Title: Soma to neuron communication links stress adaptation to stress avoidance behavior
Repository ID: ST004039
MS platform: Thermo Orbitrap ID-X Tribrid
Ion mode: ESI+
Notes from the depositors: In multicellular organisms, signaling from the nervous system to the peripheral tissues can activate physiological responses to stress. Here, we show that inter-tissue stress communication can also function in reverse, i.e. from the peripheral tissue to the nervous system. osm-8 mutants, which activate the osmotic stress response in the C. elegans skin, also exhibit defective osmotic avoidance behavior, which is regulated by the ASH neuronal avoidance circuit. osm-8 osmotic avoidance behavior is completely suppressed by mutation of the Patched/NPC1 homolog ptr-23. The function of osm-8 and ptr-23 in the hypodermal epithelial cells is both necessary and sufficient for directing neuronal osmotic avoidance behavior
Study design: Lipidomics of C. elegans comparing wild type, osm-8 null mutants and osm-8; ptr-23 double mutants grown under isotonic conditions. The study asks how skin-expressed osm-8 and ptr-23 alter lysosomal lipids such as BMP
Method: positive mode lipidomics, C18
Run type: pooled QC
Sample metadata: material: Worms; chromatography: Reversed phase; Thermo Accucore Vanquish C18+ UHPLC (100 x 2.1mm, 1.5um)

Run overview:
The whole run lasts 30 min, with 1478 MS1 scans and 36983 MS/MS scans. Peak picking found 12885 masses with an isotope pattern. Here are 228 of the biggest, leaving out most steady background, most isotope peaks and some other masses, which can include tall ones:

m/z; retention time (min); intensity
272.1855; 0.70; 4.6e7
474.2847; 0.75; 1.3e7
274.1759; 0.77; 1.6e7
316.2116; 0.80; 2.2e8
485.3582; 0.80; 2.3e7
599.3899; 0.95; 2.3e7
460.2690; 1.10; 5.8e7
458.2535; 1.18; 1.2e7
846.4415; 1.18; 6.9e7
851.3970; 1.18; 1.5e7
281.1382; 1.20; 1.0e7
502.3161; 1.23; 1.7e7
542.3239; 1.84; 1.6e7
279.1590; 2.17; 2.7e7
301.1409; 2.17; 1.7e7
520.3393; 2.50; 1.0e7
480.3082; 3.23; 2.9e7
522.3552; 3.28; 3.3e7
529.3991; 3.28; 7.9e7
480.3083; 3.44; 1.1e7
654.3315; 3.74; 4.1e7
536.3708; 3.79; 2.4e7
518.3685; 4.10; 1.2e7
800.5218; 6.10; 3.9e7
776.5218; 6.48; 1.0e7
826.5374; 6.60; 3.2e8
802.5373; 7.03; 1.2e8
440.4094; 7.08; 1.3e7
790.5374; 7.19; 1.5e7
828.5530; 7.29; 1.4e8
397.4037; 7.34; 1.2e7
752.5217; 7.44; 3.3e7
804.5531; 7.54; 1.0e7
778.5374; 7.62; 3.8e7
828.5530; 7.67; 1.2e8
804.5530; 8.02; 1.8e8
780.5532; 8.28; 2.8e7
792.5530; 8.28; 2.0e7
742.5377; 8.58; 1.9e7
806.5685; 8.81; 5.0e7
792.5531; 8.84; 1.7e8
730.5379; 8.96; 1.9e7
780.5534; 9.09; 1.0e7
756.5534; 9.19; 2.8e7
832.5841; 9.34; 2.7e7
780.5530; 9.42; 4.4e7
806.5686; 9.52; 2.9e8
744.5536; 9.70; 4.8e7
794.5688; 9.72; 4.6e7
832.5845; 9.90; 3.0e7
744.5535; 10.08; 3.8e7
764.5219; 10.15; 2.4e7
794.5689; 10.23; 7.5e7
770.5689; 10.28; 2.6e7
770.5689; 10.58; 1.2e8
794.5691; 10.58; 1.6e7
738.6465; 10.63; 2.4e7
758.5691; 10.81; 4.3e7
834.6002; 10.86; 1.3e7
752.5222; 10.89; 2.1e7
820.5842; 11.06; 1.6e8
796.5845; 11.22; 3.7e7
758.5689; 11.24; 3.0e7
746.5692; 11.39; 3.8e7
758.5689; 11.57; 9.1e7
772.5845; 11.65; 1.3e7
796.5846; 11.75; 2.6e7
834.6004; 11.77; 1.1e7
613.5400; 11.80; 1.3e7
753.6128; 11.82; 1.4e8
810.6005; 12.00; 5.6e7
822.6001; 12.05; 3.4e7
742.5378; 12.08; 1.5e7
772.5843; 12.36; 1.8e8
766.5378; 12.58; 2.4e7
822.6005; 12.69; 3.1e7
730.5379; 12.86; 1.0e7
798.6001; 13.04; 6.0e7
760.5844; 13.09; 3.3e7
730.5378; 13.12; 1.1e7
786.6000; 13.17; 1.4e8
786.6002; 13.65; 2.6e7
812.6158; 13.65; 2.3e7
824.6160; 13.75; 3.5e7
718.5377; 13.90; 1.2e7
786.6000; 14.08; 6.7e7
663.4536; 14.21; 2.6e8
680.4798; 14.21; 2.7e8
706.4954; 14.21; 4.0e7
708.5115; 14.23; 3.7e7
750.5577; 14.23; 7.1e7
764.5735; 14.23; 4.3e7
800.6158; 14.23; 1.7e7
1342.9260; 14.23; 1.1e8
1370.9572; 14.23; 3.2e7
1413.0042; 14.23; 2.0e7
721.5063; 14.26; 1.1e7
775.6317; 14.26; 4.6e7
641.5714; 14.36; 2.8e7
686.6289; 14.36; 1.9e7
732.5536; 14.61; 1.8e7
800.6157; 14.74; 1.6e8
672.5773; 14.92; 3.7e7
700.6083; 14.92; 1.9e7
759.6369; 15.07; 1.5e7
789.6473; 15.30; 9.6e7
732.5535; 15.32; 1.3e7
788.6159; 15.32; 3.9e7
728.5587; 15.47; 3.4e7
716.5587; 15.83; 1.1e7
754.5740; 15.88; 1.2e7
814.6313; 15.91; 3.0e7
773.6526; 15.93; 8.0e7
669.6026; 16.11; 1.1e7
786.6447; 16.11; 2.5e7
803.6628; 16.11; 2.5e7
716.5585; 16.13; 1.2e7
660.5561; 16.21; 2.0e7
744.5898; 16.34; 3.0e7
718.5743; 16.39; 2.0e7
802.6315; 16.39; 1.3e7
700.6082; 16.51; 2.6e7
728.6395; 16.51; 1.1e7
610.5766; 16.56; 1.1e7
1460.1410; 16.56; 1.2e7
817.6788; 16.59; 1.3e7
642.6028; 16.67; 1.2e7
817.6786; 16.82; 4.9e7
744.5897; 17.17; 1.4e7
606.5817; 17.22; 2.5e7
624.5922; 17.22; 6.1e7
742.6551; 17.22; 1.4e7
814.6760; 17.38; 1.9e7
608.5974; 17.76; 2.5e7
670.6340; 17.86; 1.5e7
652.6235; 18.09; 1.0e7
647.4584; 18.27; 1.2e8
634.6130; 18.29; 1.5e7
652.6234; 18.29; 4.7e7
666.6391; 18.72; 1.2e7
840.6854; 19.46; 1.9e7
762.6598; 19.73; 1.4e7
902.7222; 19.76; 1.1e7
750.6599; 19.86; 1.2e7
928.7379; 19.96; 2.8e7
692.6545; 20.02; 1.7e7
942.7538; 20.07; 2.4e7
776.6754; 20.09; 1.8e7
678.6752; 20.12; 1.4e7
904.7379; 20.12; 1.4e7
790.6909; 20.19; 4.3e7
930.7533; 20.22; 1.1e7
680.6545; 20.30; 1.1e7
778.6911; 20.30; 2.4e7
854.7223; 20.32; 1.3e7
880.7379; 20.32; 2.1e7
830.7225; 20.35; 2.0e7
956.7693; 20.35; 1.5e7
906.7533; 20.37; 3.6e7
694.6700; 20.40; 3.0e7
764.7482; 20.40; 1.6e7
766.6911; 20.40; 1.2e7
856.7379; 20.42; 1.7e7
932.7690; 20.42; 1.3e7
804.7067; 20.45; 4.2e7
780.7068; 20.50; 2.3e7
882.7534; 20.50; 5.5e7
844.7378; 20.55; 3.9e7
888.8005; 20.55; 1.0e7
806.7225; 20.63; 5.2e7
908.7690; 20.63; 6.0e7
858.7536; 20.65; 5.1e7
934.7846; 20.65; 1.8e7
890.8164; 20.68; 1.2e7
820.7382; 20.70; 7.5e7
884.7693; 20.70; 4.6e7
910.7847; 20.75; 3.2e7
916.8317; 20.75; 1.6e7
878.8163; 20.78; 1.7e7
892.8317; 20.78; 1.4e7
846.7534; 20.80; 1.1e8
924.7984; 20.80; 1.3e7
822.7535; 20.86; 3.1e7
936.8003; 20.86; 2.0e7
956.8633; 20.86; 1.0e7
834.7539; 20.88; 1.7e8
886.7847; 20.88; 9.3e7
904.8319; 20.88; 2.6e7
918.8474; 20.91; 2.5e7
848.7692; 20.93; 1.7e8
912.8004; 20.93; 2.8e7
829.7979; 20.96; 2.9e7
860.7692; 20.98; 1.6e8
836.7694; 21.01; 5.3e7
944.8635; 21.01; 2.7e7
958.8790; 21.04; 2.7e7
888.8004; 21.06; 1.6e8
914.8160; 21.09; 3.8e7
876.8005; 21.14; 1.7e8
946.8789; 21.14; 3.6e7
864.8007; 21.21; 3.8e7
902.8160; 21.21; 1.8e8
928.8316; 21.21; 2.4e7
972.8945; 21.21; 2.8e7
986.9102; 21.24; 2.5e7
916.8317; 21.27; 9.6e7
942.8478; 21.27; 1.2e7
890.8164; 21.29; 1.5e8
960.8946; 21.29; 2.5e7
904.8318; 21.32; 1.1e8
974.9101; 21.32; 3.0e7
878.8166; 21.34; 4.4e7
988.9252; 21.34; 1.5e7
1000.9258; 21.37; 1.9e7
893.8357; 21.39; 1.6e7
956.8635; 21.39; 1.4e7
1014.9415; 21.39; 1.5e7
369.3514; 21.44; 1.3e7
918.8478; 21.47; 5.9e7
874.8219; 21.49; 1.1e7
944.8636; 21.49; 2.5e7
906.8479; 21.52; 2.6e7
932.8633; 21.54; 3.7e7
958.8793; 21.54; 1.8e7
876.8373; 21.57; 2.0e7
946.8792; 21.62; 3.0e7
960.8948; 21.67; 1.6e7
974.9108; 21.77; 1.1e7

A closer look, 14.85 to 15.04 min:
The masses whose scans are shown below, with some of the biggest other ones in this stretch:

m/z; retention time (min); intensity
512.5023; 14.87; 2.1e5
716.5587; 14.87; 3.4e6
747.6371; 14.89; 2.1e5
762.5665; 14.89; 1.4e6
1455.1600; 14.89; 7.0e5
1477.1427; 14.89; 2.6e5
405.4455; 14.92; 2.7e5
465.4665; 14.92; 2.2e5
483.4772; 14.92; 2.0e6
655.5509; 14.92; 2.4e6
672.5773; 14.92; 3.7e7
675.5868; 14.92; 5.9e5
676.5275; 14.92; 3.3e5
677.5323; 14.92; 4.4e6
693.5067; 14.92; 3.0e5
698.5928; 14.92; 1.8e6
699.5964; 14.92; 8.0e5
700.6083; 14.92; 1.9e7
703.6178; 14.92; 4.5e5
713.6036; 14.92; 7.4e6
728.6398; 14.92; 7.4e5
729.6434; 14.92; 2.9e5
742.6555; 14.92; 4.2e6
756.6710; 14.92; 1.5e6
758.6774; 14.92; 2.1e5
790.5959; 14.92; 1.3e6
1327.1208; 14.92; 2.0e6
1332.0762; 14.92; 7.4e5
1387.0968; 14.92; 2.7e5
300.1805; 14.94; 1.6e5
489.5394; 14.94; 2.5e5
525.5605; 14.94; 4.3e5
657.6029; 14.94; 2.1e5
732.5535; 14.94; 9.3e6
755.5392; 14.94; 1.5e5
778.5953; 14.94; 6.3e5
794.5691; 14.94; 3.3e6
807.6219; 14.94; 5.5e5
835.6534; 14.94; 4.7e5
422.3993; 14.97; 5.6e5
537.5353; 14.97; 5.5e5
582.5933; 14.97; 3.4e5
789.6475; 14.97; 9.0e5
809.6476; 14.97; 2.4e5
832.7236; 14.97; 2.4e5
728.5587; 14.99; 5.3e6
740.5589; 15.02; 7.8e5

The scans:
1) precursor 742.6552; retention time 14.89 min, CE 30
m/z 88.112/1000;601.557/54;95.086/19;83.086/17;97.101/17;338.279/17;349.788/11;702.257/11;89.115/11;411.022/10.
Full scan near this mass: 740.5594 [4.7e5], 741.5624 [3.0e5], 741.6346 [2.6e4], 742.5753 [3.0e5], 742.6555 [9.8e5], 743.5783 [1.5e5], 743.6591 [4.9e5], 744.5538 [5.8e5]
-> Level 4: C44H88NO7+.
Peaks:
88.112 C5H14N+

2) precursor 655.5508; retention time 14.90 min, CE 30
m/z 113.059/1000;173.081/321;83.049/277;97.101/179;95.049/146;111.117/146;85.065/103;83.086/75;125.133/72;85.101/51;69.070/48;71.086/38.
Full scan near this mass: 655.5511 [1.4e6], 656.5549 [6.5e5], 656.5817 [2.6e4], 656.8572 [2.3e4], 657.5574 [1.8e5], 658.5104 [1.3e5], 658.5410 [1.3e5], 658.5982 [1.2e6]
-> Likely formula C39H74O7 ([M+H]+, ion C39H75O7+). Another ion of the same compound would help confirm this. Confidence 0.90.
Peaks:
69.070 C5H9+
83.049 C5H7O+
83.086 C6H11+
85.065 C5H9O+
85.101 C6H13+
95.049 C6H7O+
97.101 C7H13+
111.117 C8H15+
113.059 C6H9O2+
125.133 C9H17+
173.081 C8H13O4+

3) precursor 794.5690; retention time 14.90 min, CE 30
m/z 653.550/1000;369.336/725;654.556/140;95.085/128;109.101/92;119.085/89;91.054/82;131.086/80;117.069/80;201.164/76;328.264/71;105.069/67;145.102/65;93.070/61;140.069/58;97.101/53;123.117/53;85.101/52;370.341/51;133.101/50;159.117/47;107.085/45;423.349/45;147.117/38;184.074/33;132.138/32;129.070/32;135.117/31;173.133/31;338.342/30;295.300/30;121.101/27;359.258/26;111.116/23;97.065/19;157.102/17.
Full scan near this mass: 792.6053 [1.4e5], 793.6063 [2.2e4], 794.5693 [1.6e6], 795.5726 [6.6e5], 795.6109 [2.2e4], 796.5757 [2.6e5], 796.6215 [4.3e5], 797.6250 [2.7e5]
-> PE 40:5, C45H80NO8P, [M+H]+; phosphatidylethanolamine by its class-specific fragments. Sum composition; the individual chains are not resolved.
Peaks:
85.101 C6H13+
91.054 C7H7+
93.070 C7H9+
95.085 C7H11+
97.101 C7H13+
105.069 C8H9+
107.085 C8H11+
109.101 C8H13+
117.069 C9H9+
119.085 C9H11+
123.117 C9H15+
131.086 C10H11+
133.101 C10H13+
159.117 C12H15+
201.164 C15H21+
328.264 C22H34NO+
369.336 C23H45O3+
653.550 C43H73O4+ (loss of C2H8NO4P)

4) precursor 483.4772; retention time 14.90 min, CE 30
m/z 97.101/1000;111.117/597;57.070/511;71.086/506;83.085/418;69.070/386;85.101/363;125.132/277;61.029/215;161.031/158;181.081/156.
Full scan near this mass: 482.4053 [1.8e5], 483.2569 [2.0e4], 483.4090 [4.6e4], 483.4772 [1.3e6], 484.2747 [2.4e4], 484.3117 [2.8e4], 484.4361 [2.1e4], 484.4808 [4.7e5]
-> Tentative composition C31H63O3+. Confidence 0.86. Class: Fatty Acyls.
Peaks:
57.070 C4H9+
61.029 C2H5O2+
69.070 C5H9+
71.086 C5H11+
83.085 C6H11+
85.101 C6H13+
97.101 C7H13+
111.117 C8H15+
125.132 C9H17+

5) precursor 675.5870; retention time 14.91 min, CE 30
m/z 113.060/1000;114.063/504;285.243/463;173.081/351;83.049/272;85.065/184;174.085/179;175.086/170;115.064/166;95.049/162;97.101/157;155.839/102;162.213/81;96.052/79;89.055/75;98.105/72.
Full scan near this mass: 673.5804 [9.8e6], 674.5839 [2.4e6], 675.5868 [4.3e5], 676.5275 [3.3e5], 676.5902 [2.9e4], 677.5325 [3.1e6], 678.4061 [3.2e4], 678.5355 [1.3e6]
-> Small ions: 173.081 C9H9N4+, 113.060 C6H9O2+, 97.101 C7H13+, 95.049 C6H7O+, 85.065 C5H9O+, 83.049 C5H7O+.

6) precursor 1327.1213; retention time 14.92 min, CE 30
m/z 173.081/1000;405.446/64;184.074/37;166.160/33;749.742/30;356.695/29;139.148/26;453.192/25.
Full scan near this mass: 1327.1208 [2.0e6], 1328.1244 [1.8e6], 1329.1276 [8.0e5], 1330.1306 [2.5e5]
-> Likely formula C39H74O7 ([2M+NH4]+, ion C78H152NO14+). Another ion of the same compound would help confirm this. Confidence 0.90.
Peaks:
173.081 C8H13O4+

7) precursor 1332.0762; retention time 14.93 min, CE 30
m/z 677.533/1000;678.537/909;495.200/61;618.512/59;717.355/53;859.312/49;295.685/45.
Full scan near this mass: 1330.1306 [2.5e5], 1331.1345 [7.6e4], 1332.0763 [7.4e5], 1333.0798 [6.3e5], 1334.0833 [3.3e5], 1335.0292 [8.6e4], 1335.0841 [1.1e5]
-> Appears at about the same time as scan 2, and together they fit one molecule, C39H74O7, as [M+H]+ there and [2M+Na]+ here. So this ion is probably C78H148NaO14+.

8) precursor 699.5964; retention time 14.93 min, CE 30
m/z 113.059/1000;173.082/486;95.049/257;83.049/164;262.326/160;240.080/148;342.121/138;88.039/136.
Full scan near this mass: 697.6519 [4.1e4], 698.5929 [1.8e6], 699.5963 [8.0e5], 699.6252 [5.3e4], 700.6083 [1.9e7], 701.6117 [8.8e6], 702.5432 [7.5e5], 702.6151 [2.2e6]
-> Tentative composition C41H80NO7+. The selected precursor is its M+1 isotope peak. Confidence 0.55.

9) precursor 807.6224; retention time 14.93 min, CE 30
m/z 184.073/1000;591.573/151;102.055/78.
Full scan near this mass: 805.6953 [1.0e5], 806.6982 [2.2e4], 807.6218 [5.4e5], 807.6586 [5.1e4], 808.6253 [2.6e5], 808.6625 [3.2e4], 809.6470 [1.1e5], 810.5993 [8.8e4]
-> A weak lead: PS O-37:1, C43H84NO9P, [M+NH4]+. This scan alone may not settle the call. Confidence 0.67.
Peaks:
102.055 C4H8NO2+
184.073 C5H15NO4P+

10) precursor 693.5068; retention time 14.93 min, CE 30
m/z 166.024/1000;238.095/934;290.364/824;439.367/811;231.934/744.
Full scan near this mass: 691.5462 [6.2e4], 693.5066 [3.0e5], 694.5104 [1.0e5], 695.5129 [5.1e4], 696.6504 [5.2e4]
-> Appears at about the same time as scan 2, and together they fit one molecule, C39H74O7, as [M+H]+ there and [M+K]+ here. That would make the ion C39H74KO7+.

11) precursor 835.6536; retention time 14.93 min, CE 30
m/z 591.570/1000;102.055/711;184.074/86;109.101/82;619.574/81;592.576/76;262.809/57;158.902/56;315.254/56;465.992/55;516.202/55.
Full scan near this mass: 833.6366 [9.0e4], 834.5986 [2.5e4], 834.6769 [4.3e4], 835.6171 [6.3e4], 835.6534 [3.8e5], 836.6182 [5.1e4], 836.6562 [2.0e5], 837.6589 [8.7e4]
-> Small ions: 109.101 C8H13+, 102.055 C4H8NO2+.

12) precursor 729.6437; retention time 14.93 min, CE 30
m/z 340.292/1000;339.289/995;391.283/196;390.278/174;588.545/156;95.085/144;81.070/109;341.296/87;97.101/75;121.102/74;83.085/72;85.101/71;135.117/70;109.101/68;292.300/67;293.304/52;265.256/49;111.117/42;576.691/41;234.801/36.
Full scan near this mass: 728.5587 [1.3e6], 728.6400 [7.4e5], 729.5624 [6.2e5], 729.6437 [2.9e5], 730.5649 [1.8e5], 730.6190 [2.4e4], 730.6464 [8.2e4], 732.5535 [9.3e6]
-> Small ions: 135.117 C10H15+, 109.101 C8H13+, 97.101 C7H13+, 95.085 C7H11+, 85.101 C6H13+, 83.085 C6H11+, 81.070 C6H9+. The spectrum may be mixed.

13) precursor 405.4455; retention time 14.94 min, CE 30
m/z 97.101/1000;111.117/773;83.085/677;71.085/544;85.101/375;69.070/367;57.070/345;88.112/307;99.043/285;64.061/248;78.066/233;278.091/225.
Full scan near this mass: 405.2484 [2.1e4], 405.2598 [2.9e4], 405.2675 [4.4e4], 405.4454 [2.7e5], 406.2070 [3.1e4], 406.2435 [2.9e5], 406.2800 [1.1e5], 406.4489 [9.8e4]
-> Small ions: 111.117 C8H15+, 97.101 C7H13+, 88.112 C5H14N+, 85.101 C6H13+, 83.085 C6H11+, 71.085 C5H11+, 69.070 C5H9+, 57.070 C4H9+. The spectrum may be mixed.

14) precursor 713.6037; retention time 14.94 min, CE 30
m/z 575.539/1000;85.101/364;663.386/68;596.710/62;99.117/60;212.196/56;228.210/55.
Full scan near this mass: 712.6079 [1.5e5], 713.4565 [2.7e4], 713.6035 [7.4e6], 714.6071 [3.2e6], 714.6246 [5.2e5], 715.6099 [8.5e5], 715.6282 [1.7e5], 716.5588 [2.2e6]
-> Tentative composition C41H81N2O7+. Another ion of the same compound would help confirm this. Confidence 0.80.
Peaks:
85.101 C6H13+
99.117 C7H15+
575.539 C38H71O3+ (loss of C3H10N2O4)

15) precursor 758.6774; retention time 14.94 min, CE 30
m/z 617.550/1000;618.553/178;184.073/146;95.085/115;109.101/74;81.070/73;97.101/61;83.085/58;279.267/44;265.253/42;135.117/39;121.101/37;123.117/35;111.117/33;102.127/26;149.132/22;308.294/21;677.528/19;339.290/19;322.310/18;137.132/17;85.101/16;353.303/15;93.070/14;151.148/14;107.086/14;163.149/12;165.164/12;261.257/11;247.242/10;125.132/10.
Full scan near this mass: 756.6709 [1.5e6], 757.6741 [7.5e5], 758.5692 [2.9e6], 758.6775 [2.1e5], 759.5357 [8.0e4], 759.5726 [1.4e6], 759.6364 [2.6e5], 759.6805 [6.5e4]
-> Tentative composition C45H90NO7+. The selected precursor is its M+2 isotope peak. The spectrum may be mixed.

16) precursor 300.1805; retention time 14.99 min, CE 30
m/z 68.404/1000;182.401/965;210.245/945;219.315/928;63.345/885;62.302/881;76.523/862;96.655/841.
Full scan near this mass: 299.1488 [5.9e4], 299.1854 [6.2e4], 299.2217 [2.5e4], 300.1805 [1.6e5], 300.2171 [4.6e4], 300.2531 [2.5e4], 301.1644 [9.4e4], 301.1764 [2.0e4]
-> Tentative composition C15H26NO5+. Another ion of the same compound would help confirm this. Some main peaks are unassigned, so the spectrum may be mixed.

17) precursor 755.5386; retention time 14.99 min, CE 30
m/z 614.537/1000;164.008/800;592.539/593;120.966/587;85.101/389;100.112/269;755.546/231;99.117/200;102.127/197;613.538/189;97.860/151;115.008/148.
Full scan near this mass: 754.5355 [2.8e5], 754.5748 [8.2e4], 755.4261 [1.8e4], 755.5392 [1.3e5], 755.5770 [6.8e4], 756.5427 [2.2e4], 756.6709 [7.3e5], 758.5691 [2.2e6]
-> Ion formula C40H78NNaO8P+; adduct and structure open. Confidence 0.95. Class: Glycerophospholipids. The selected precursor is its M+1 isotope peak.

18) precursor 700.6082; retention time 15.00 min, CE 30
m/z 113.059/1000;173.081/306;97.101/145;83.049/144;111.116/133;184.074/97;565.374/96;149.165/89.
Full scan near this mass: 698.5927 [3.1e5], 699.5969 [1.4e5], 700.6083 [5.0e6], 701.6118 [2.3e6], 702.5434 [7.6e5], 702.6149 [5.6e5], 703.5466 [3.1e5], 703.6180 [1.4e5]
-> Likely formula C41H78O7 ([M+NH4]+, ion C41H82NO7+). Confidence 0.88.
Peaks:
83.049 C5H7O+
97.101 C7H13+
111.116 C8H15+
113.059 C6H9O2+
173.081 C8H13O4+

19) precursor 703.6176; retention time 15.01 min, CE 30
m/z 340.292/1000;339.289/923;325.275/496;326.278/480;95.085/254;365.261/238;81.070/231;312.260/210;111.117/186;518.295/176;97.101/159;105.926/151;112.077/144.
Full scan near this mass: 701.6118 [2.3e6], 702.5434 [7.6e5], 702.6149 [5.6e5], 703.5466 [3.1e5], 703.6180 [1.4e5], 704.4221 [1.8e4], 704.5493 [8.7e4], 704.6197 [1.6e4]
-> Small ions: 111.117 C8H15+, 97.101 C7H13+, 95.085 C7H11+, 81.070 C6H9+. The spectrum may be mixed.

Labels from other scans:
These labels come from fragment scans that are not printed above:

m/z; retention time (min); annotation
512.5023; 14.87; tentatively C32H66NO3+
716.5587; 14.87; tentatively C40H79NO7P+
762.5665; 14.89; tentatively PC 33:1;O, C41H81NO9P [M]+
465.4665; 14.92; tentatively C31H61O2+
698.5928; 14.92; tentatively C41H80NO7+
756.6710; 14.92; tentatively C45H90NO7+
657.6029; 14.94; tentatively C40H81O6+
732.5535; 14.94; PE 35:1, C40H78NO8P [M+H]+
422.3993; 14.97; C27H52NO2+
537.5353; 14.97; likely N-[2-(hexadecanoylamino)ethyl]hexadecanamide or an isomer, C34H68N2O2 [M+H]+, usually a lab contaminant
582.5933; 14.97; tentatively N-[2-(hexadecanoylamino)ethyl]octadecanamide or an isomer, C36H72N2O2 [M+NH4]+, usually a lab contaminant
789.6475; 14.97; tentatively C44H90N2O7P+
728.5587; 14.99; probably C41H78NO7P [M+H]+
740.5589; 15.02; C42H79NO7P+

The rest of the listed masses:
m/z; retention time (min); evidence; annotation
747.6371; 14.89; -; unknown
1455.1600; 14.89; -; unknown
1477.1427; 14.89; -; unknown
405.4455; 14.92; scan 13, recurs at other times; unknown (perhaps background, or a peak's tail)
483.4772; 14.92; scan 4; tentatively C31H63O3+
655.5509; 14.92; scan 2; probably C39H74O7 [M+H]+
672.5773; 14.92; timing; probably [M+NH4]+ of the molecule that gives 655.5509 (C39H74O7)
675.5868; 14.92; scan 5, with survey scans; probably an isotope peak of 672.5773
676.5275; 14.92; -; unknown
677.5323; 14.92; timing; probably [M+Na]+ of the molecule that gives 655.5509 (C39H74O7)
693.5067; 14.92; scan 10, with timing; probably [M+K]+ of the molecule that gives 655.5509 (C39H74O7)
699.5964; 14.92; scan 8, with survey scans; probably an isotope peak of 698.5928
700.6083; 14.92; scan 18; probably C41H78O7 [M+NH4]+
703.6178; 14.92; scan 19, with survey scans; probably an isotope peak of 700.6083
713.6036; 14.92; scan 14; tentatively C41H81N2O7+
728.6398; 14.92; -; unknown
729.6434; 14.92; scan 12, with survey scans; probably an isotope peak of 728.6398
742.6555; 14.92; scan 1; C44H88NO7+
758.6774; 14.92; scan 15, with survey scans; probably an isotope peak of 756.6710
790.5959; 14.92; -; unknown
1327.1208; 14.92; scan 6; probably C39H74O7 [2M+NH4]+
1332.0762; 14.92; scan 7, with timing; probably [2M+Na]+ of the molecule that gives 655.5509 (C39H74O7)
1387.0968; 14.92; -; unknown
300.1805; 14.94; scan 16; tentatively C15H26NO5+ (the spectrum may be mixed)
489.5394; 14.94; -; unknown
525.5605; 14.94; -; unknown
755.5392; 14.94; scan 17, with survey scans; probably an isotope peak of 754.5360
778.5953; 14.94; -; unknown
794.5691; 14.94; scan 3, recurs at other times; PE 40:5, C45H80NO8P [M+H]+ (perhaps background, or a peak's tail)
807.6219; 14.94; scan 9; tentatively PS O-37:1, C43H84NO9P [M+NH4]+
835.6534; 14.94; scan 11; unknown
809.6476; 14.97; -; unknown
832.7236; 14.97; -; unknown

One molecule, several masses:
- At 14.92 min, 5 masses probably come from one molecule, C39H74O7: 655.5509 [M+H]+, 677.5323 [M+Na]+, 672.5773 [M+NH4]+, 693.5067 [M+K]+ and 1332.0762 [2M+Na]+.